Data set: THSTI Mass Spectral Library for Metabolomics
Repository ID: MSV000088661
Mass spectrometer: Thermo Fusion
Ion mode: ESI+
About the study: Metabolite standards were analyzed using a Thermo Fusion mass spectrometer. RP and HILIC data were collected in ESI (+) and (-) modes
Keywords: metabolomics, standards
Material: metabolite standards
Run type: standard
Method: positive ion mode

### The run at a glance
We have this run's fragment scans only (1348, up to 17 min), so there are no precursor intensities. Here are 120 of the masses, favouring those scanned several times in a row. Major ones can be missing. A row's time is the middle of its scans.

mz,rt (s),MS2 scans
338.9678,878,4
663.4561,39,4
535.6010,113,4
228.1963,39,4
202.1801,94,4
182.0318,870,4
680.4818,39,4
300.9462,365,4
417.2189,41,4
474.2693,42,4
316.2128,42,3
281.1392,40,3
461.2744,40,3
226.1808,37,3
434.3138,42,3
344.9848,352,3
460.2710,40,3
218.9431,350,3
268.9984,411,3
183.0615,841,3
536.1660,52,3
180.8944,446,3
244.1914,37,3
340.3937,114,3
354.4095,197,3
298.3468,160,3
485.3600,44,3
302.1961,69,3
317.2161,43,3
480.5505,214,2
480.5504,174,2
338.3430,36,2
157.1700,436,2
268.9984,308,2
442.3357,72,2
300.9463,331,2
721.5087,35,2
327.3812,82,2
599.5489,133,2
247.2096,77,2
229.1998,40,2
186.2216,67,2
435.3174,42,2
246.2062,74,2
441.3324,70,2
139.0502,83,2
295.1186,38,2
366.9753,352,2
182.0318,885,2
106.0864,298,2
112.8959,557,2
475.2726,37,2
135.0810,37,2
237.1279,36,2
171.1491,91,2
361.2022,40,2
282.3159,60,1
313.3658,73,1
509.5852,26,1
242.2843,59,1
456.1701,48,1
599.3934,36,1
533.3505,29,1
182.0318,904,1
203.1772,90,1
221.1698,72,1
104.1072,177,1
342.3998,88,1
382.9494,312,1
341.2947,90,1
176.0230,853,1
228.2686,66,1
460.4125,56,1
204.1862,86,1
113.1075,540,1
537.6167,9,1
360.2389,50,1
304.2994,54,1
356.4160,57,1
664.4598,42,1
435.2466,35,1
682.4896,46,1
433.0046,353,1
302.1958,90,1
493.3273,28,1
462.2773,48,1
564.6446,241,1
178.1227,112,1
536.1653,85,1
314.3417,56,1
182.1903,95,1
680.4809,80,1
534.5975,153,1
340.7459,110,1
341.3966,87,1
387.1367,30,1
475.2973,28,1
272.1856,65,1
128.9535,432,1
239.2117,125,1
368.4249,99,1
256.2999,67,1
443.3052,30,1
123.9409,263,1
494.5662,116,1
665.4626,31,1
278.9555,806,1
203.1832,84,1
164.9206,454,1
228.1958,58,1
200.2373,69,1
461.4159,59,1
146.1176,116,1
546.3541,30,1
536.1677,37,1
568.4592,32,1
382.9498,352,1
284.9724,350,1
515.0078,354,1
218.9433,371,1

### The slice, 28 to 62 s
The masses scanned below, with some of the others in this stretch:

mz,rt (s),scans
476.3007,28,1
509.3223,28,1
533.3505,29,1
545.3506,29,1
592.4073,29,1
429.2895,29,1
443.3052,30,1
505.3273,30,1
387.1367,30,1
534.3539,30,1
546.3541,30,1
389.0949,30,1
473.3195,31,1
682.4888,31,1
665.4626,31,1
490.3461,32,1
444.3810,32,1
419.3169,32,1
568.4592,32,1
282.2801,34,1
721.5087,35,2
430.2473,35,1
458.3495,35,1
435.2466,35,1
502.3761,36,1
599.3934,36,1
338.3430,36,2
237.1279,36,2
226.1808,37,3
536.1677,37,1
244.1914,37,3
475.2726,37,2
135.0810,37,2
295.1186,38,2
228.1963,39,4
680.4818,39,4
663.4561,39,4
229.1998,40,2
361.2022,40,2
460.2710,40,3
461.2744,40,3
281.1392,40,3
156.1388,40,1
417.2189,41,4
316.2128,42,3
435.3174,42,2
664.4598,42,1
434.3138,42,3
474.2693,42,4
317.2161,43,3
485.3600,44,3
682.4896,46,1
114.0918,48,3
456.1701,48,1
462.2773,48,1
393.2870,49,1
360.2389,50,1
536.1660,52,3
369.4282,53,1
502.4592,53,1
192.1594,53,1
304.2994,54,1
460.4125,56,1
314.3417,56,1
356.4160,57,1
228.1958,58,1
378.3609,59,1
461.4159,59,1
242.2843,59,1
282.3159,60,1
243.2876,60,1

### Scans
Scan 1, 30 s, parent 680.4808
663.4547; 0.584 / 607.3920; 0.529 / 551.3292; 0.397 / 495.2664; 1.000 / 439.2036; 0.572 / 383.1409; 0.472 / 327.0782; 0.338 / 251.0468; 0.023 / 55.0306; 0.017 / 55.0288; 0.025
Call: [M+NH4]+ of C42H63O4P, probably Tris(2,4-di-tert-butylphenyl)phosphate, CC(C)(C)c1ccc(OP(=O)(Oc2ccc(C(C)(C)C)cc2C(C)(C)C)Oc2ccc(C(C)(C)C)cc2C(C)(C)C)c(C(C)(C)C)c1. Likely class: Organic phosphoric acids and derivatives.
Structure candidates for C42H63O4P [M+NH4]+, most likely first: 0.84 Tris(2,4-di-tert-butylphenyl)phosphate, CC(C)(C)c1ccc(OP(=O)(Oc2ccc(C(C)(C)C)cc2C(C)(C)C)Oc2ccc(C(C)(C)C)cc2C(C)(C)C)c(C(C)(C)C)c1 | 0.16 something else
Peaks: 327.0782 C18H16O4P+ | 383.1409 C22H24O4P+ | 439.2036 C26H32O4P+ | 495.2664 C30H40O4P+ | 551.3292 C34H48O4P+ | 607.3920 C38H56O4P+ loss of C4H11N | 663.4547 C42H64O4P+ loss of NH3

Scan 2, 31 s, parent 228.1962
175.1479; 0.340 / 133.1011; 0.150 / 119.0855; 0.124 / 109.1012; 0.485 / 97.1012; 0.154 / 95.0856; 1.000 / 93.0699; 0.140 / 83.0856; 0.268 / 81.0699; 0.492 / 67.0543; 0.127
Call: Ion formula C13H26NO2+; adduct and structure open. Likely class: Fatty Acyls.
Peaks: 67.0543 C5H7+ | 81.0699 C6H9+ | 83.0856 C6H11+ | 93.0699 C7H9+ | 95.0856 C7H11+ | 97.1012 C7H13+ | 109.1012 C8H13+ | 119.0855 C9H11+ | 133.1011 C10H13+ | 175.1479 C13H19+ loss of 2 H2O + NH3

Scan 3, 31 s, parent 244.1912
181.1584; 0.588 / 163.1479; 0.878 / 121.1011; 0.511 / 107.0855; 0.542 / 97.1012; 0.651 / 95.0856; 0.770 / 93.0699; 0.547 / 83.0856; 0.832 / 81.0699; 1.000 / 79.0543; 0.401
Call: Ion formula C13H26NO3+; adduct and structure open.
Structure candidates for C13H25NO3 [M+H]+, most likely first: 0.13 13-amino-13-oxotridecanoic acid, NC(=O)CCCCCCCCCCCC(=O)O (in silico) | 0.87 something else
Peaks: 79.0543 C6H7+ | 81.0699 C6H9+ | 83.0856 C6H11+ | 93.0699 C7H9+ | 95.0856 C7H11+ | 97.1012 C7H13+ | 107.0855 C8H11+ | 121.1011 C9H13+ | 163.1479 C12H19+ | 181.1584 C12H21O+ loss of CH5NO2

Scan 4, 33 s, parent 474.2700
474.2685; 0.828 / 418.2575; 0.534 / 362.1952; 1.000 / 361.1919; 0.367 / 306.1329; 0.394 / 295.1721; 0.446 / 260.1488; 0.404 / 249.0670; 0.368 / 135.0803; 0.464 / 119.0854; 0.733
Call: By mass alone: 135.0803 C9H11O+, 119.0854 C9H11+.

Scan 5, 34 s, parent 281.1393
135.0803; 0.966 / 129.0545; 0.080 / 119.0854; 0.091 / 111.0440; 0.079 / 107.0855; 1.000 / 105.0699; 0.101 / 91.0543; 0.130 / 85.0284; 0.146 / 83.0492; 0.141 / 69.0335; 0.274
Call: Ion formula C15H21O5+; adduct and structure open.
Structure candidates for C15H22O6 [M+H-H2O]+, most likely first: 0.27 Cc1ccc(C2OC(CO)C(O)C(C(O)CO)O2)cc1C | 0.09 Cc1ccc(C2OCC(O)C(C(O)C(O)CO)O2)cc1C | 0.07 Cc1ccc(C2OCC(O)C(C(O)C(O)CO)O2)c(C)c1 | 0.57 something else
Peaks: 69.0335 C4H5O+ | 83.0492 C5H7O+ | 85.0284 C4H5O2+ | 91.0543 C7H7+ | 105.0699 C8H9+ | 107.0855 C8H11+ | 111.0440 C6H7O2+ | 119.0854 C9H11+ | 129.0545 C6H9O3+ | 135.0803 C9H11O+

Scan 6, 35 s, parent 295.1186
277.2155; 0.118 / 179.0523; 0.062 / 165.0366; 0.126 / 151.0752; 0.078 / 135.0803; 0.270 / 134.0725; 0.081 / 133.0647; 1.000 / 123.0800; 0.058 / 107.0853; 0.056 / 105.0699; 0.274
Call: Ion formula C15H19O6+; adduct and structure open.
Peaks: 105.0699 C8H9+ | 107.0853 C8H11+ | 123.0800 C8H11O+ | 133.0647 C9H9O+ | 135.0803 C9H11O+ | 151.0752 C9H11O2+

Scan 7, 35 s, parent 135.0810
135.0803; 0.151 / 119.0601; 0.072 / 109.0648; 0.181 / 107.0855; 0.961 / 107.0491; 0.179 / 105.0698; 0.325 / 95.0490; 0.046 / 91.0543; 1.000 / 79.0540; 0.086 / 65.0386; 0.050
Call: C9H11O+; most likely C9H10O as [M+H]+. No structure assigned. Likely class: Benzene and substituted derivatives.
Structure candidates for C9H10O [M+H]+, most likely first: 0.10 3,4-Dimethylbenzaldehyde, Cc1ccc(C=O)cc1C | 0.10 2,4-Dimethylbenzaldehyde, Cc1ccc(C=O)c(C)c1 | 0.80 something else
Peaks: 65.0386 C5H5+ loss of C4H6O | 79.0540 C6H7+ loss of C3H4O | 91.0543 C7H7+ loss of C2H4O | 95.0490 C6H7O+ loss of C3H4 | 105.0698 C8H9+ loss of CH2O | 107.0491 C7H7O+ loss of C2H4 | 107.0855 C8H11+ loss of CO | 109.0648 C7H9O+ loss of C2H2 | 135.0803 C9H11O+ (precursor)

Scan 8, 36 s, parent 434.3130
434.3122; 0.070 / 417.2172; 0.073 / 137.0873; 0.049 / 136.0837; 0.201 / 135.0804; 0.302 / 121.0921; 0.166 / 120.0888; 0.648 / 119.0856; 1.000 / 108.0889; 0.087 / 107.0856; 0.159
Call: By mass alone: 135.0804 C9H11O+, 119.0856 C9H11+, 107.0856 C8H11+.

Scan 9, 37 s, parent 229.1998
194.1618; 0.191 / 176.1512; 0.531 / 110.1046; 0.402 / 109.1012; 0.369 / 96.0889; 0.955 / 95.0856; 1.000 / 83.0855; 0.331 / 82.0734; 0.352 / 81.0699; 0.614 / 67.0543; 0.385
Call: Ion formula C13H26NO2+; adduct and structure open. What was isolated is the M+1 isotope of that ion.

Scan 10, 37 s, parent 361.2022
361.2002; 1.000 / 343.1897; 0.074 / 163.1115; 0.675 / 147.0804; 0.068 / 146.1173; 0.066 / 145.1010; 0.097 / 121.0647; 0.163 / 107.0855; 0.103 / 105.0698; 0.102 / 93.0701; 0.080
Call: [M+H]+ of Cortisone (C21H28O5); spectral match. CC12CCC(=O)C=C1CCC1C2C(=O)CC2(C)C1CCC2(O)C(=O)CO. (Lipids and lipid-like molecules / Steroids and steroid derivatives).
Peaks: 93.0701 C7H9+ | 105.0698 C8H9+ | 107.0855 C8H11+ | 121.0647 C8H9O+ | 145.1010 C11H13+ | 147.0804 C10H11O+ | 163.1115 C11H15O+ | 343.1897 C21H27O4+ loss of H2O | 361.2002 C21H29O5+ (precursor)

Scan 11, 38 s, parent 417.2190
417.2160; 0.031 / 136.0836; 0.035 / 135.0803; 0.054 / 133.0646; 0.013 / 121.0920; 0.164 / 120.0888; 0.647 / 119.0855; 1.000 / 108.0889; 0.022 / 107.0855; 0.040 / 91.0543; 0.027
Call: By mass alone: 135.0803 C9H11O+, 119.0855 C9H11+. Ranked ion formulas (unconfirmed): C26H29N2O3+ 0.42.

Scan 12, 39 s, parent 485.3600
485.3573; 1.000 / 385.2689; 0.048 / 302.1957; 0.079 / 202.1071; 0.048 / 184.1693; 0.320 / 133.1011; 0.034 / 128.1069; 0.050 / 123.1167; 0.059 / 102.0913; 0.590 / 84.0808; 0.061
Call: C26H49N2O6+; most likely C26H48N2O6 as [M+H]+. No structure assigned. Likely class: Piperidines.
Structure candidates for C26H48N2O6 [M+H]+, most likely first: 0.49 CC1(C)CC(OC(=O)CCC(=O)OC2CC(C)(C)N(CCO)C(C)(C)C2)CC(C)(C)N1CCO | 0.05 CCON1C(C)(C)CC(OC(=O)CCC(=O)OC2CC(C)(C)N(OCC)C(C)(C)C2)CC1(C)C | 0.46 something else
Peaks: 84.0808 C5H10N+ | 102.0913 C5H12NO+ | 123.1167 C9H15+ | 128.1069 C7H14NO+ | 133.1011 C10H13+ | 184.1693 C11H22NO+ | 202.1071 C9H16NO4+ | 302.1957 C15H28NO5+ | 385.2689 C20H37N2O5+ | 485.3573 C26H49N2O6+ (precursor)

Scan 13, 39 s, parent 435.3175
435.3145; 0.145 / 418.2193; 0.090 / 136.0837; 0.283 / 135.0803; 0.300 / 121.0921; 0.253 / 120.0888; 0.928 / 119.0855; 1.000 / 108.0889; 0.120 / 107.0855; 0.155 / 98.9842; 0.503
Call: By mass alone: 135.0803 C9H11O+, 119.0855 C9H11+, 107.0855 C8H11+.

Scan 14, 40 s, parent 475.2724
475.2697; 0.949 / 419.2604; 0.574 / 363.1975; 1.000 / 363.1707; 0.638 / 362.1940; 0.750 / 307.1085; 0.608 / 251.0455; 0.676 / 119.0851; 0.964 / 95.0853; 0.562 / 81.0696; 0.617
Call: By mass alone: 119.0851 C9H11+, 95.0853 C7H11+, 81.0696 C6H9+.

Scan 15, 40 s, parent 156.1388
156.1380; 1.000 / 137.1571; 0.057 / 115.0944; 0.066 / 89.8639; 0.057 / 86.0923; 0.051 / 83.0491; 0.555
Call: Ion formula C9H18NO+; adduct and structure open.
Peaks: 83.0491 C5H7O+ loss of C4H11N | 156.1380 C9H18NO+ (precursor)

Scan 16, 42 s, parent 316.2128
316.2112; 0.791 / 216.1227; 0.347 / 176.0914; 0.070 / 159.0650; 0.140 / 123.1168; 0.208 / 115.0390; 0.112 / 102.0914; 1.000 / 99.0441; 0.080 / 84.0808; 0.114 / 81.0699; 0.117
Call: [M+H]+ of C16H29NO5; best candidate, uncertain: COC(=O)CCC(=O)OCCN1C(C)(C)CC(O)CC1(C)C.
Structure candidates for C16H29NO5 [M+H]+, most likely first: 0.62 COC(=O)CCC(=O)OCCN1C(C)(C)CC(O)CC1(C)C | 0.07 C=C(CC(=O)OC)OOCCN1C(C)(C)CC(O)CC1(C)C | 0.05 COC(=O)CCC(=O)OCCN1C(C)(C)CCC(O)C1(C)C | 0.26 something else
Peaks: 81.0699 C6H9+ | 84.0808 C5H10N+ | 99.0441 C5H7O2+ | 102.0914 C5H12NO+ | 115.0390 C5H7O3+ | 123.1168 C9H15+ | 159.0650 C7H11O4+ | 176.0914 C7H14NO4+ | 216.1227 C10H18NO4+ | 316.2112 C16H30NO5+ (precursor)

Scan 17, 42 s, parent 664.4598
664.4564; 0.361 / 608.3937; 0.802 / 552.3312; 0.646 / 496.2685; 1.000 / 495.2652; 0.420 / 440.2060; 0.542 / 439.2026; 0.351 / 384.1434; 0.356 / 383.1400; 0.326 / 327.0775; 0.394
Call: Ion formula C42H64O4P+; adduct and structure open. What was isolated is the M+1 isotope of that ion.

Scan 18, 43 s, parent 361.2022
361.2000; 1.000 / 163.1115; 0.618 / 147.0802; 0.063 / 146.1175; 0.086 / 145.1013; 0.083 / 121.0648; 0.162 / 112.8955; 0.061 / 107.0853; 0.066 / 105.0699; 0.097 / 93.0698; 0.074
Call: C21H29O5+; most likely C21H28O5 as [M+H]+. No structure assigned.
Structure candidates for C21H28O5 [M+H]+, most likely first: 0.37 Cortisone, CC12CCC(=O)C=C1CCC1C2C(=O)CC2(C)C1CCC2(O)C(=O)CO | 0.08 COC1(C(=O)CO)CCC2C3CCC4=CC(=O)CCC4(C)C3C(=O)CC21 | 0.06 CC12CCC(=O)C=C1CCC1C2C(O)CC23COC2(C(=O)CO)CCC13 | 0.05 CC12CCC(=O)C=C1CCC1C2C(O)CC2(C)C1CC1OC12C(=O)CO | 0.44 something else
Peaks: 93.0698 C7H9+ | 105.0699 C8H9+ | 107.0853 C8H11+ | 121.0648 C8H9O+ | 145.1013 C11H13+ | 147.0802 C10H11O+ | 163.1115 C11H15O+ | 361.2000 C21H29O5+ (precursor)

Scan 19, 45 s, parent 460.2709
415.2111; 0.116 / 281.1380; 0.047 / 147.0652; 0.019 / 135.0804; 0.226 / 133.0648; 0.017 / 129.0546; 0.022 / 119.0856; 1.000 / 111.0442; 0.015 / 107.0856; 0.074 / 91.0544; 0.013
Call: Tentative composition C26H38NO6+. This scan alone may not settle the call.
Peaks: 107.0856 C8H11+ | 119.0856 C9H11+ | 135.0804 C9H11O+ | 281.1380 C15H21O5+ | 415.2111 C24H31O6+ loss of C2H7N

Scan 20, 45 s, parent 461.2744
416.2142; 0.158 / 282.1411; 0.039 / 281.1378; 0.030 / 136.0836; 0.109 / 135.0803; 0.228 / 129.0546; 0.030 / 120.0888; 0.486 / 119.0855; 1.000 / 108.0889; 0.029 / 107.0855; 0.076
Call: Tentative composition C26H38NO6+. What was isolated is the M+1 isotope of that ion.

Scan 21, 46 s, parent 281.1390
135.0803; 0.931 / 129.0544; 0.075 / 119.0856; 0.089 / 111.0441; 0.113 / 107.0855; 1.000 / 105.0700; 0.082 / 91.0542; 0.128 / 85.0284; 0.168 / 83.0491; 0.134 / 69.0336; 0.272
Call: Ion formula C15H21O5+; adduct and structure open.
Structure candidates for C15H22O6 [M+H-H2O]+, most likely first: 0.27 Cc1ccc(C2OC(CO)C(O)C(C(O)CO)O2)cc1C | 0.09 Cc1ccc(C2OCC(O)C(C(O)C(O)CO)O2)cc1C | 0.07 Cc1ccc(C2OCC(O)C(C(O)C(O)CO)O2)c(C)c1 | 0.57 something else
Peaks: 69.0336 C4H5O+ | 83.0491 C5H7O+ | 85.0284 C4H5O2+ | 91.0542 C7H7+ | 105.0700 C8H9+ | 107.0855 C8H11+ | 111.0441 C6H7O2+ | 119.0856 C9H11+ | 129.0544 C6H9O3+ | 135.0803 C9H11O+

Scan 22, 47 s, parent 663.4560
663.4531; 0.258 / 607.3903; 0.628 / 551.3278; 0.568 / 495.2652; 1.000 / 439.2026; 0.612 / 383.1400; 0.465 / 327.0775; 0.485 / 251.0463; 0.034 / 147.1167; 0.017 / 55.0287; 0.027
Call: This mass peaks at the same time as that of scan 1, and together they fit one molecule, C42H63O4P, as [M+NH4]+ there and [M+H]+ here. Tentative: Tris(2,4-di-tert-butylphenyl)phosphate (C42H63O4P, [M+H]+), CC(C)(C)c1ccc(OP(=O)(Oc2ccc(C(C)(C)C)cc2C(C)(C)C)Oc2ccc(C(C)(C)C)cc2C(C)(C)C)c(C(C)(C)C)c1, or a close isomer.
Peaks: 383.1400 C22H24O4P+ | 439.2026 C26H32O4P+ | 495.2652 C30H40O4P+ | 551.3278 C34H48O4P+ | 607.3903 C38H56O4P+ loss of C4H8 | 663.4531 C42H64O4P+ (precursor)

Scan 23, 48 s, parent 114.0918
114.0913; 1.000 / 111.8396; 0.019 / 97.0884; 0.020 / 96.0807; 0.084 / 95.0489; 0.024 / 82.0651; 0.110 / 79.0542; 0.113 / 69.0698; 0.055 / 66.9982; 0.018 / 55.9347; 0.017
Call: C6H12NO+; most likely C6H11NO as [M+H]+. No structure assigned.
Structure candidates for C6H11NO [M+H]+, most likely first: 0.29 Caprolactam, OC1=NCCCCC1 | 0.71 something else
Peaks: 69.0698 C5H9+ loss of CH3NO | 79.0542 C6H7+ loss of H2O + NH3 | 82.0651 C5H8N+ loss of CH4O | 96.0807 C6H10N+ loss of H2O | 114.0913 C6H12NO+ (precursor)

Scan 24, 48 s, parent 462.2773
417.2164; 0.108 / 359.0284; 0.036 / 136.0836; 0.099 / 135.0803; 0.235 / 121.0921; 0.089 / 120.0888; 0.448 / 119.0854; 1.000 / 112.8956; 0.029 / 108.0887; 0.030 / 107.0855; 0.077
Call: By mass alone: 135.0803 C9H11O+, 119.0854 C9H11+, 107.0855 C8H11+. Ranked ion formulas (unconfirmed): C28H36N3O3+ 0.13.

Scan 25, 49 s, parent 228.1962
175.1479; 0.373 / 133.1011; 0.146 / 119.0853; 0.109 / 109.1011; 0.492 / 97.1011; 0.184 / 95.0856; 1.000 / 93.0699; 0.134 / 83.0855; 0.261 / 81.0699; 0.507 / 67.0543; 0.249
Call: Ion formula C13H26NO2+; adduct and structure open. Likely class: Fatty Acyls.
Peaks: 67.0543 C5H7+ | 81.0699 C6H9+ | 83.0855 C6H11+ | 93.0699 C7H9+ | 95.0856 C7H11+ | 97.1011 C7H13+ | 109.1011 C8H13+ | 119.0853 C9H11+ | 133.1011 C10H13+ | 175.1479 C13H19+ loss of 2 H2O + NH3

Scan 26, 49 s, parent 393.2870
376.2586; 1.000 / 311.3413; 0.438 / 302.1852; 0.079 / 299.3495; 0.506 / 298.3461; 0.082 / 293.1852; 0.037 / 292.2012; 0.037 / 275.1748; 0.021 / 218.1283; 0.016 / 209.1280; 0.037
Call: Tentative composition C21H37N4O3+.
Structure candidates for C21H33N3O3 [M+NH4]+, most likely first: 0.44 CC(C)(C)C(=O)Nc1cc(NC(=O)C(C)(C)C)cc(NC(=O)C(C)(C)C)c1 | 0.56 something else
Peaks: 376.2586 C21H34N3O3+ loss of NH3

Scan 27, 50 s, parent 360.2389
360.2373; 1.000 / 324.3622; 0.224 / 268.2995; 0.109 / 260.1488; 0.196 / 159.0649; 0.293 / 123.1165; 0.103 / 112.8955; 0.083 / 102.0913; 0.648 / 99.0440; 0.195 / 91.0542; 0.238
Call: Tentative composition C18H34NO6+.
Peaks: 91.0542 C7H7+ | 99.0440 C5H7O2+ | 102.0913 C5H12NO+ | 123.1165 C9H15+ | 159.0649 C7H11O4+ | 260.1488 C12H22NO5+ | 360.2373 C18H34NO6+ (precursor)

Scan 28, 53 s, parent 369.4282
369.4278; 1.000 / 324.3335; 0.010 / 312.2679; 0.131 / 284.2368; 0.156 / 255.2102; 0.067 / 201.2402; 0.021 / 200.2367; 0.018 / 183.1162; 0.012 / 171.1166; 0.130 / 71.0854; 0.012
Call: By mass alone: 71.0854 C5H11+.

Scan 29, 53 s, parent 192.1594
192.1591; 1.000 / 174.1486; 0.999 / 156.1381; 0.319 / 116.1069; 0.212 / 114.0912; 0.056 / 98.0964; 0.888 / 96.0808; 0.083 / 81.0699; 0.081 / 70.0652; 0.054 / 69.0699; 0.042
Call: Triisopropanolamine, C9H21NO3, [M+H]+, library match (level 2). SMILES CC(O)CN(CC(C)O)CC(C)O Regioisomers cannot be ruled out by MS2.
Peaks: 81.0699 C6H9+ | 96.0808 C6H10N+ | 98.0964 C6H12N+ | 114.0912 C6H12NO+ | 116.1069 C6H14NO+ loss of C3H8O2 | 156.1381 C9H18NO+ loss of 2 H2O | 174.1486 C9H20NO2+ loss of H2O | 192.1591 C9H22NO3+ (precursor)

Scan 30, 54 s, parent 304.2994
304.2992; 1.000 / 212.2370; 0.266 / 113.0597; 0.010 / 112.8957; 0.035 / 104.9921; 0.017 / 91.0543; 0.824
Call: Benzododecinium, CCCCCCCCCCCC[N+](C)(C)Cc1ccccc1 or a close isomer (C21H38N, [M]+). Likely class: Benzene and substituted derivatives.
Peaks: 91.0543 C7H7+ | 212.2370 C14H30N+ loss of C7H8 | 304.2992 C21H38N+ (precursor)

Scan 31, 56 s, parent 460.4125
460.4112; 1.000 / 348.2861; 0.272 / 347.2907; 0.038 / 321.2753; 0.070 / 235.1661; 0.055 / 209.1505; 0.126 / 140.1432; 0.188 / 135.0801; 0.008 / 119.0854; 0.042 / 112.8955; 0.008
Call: By mass alone: 140.1432 C9H18N+, 119.0854 C9H11+.

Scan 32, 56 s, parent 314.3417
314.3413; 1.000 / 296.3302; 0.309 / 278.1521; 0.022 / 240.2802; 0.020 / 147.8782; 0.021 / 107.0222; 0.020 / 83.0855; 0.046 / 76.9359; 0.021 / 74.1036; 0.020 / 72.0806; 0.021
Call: Tentative composition C20H44NO+.
Structure candidates for C20H43NO [M+H]+, most likely first: 0.24 Paecilaminol, CCC(C)CC(C)CCCCCCCCCCC(O)C(C)N | 0.76 something else
Peaks: 72.0806 C4H10N+ | 83.0855 C6H11+ | 296.3302 C20H42N+ loss of H2O | 314.3413 C20H44NO+ (precursor)

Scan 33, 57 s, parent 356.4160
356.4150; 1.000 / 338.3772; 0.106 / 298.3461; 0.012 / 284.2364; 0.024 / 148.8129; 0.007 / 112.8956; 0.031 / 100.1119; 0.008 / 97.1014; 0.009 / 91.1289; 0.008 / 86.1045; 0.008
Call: By mass alone: 100.1119 C6H14N+, 97.1014 C7H13+.

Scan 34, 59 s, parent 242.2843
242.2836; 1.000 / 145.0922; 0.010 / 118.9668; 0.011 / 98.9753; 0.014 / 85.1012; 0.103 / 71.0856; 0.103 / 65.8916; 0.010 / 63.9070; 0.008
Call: Ion formula C16H36N+; adduct and structure open. Likely class: Organonitrogen compounds.
Peaks: 71.0856 C5H11+ | 85.1012 C6H13+ | 242.2836 C16H36N+ (precursor)

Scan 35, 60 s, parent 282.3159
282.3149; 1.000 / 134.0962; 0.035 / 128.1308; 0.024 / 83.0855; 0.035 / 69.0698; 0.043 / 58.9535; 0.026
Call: Ion formula C19H40N+; adduct and structure open.

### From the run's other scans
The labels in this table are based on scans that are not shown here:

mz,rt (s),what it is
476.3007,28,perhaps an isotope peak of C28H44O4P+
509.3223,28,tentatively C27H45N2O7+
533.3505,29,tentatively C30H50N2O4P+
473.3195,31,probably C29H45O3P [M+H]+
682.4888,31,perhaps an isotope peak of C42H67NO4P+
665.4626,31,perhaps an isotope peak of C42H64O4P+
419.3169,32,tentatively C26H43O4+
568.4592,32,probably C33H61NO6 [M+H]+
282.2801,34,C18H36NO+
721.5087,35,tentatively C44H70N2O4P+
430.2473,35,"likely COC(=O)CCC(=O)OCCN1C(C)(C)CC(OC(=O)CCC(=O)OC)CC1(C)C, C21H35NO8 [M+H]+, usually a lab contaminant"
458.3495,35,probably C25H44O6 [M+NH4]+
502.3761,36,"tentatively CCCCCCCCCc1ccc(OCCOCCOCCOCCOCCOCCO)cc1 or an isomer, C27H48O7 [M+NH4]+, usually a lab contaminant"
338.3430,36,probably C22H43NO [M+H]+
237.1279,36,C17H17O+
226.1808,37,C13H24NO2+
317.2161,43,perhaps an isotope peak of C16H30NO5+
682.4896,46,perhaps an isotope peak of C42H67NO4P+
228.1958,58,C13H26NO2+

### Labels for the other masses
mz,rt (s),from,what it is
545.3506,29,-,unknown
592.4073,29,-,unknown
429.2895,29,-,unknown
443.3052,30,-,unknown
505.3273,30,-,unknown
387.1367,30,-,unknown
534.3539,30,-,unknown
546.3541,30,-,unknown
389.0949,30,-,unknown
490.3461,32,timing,probably [M+NH4]+ of the molecule that gives 473.3195 (C29H45O3P)
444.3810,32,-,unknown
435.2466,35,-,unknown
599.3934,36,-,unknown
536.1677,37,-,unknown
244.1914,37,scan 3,C13H26NO3+
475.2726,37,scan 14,unknown
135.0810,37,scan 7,probably C9H10O [M+H]+
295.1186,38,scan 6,C15H19O6+
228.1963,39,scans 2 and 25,C13H26NO2+
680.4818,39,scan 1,"likely Tris(2,4-di-tert-butylphenyl)phosphate, C42H63O4P [M+NH4]+, usually a lab contaminant"
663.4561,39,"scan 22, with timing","probably [M+H]+ of the molecule that gives 680.4818 (likely Tris(2,4-di-tert-butylphenyl)phosphate), usually a lab contaminant"
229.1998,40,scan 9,perhaps an isotope peak of C13H26NO2+
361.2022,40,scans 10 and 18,"putatively Cortisone, C21H28O5 [M+H]+"
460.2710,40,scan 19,tentatively C26H38NO6+
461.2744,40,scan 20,perhaps an isotope peak of C26H38NO6+
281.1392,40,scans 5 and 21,C15H21O5+
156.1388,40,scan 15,C9H18NO+
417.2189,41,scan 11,unknown
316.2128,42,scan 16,"tentatively COC(=O)CCC(=O)OCCN1C(C)(C)CC(O)CC1(C)C, C16H29NO5 [M+H]+, usually a lab contaminant"
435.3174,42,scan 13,unknown
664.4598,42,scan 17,perhaps an isotope peak of C42H64O4P+
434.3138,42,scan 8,unknown
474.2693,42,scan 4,unknown
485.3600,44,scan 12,probably C26H48N2O6 [M+H]+
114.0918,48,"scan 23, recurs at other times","probably C6H11NO [M+H]+ (perhaps background, or a peak's tail)"
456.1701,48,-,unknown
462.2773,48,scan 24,unknown
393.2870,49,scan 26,tentatively C21H37N4O3+
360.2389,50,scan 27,tentatively C18H34NO6+
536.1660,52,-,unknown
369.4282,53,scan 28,unknown
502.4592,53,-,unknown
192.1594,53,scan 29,"putatively Triisopropanolamine, C9H21NO3 [M+H]+, usually a lab contaminant"
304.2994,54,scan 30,"Benzododecinium or an isomer, C21H38N [M]+, usually a lab contaminant"
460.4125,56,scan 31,unknown
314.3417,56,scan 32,tentatively C20H44NO+
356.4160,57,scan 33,unknown
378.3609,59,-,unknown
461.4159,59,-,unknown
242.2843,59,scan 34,C16H36N+
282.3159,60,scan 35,probably C19H40N+
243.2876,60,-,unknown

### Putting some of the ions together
- At 31 s, 2 masses probably come from one molecule, C29H45O3P: 473.3195 [M+H]+ and 490.3461 [M+NH4]+.
- At 39 s, 2 masses probably come from one molecule, likely Tris(2,4-di-tert-butylphenyl)phosphate (C42H63O4P), usually a lab contaminant: 680.4818 [M+NH4]+ and 663.4561 [M+H]+.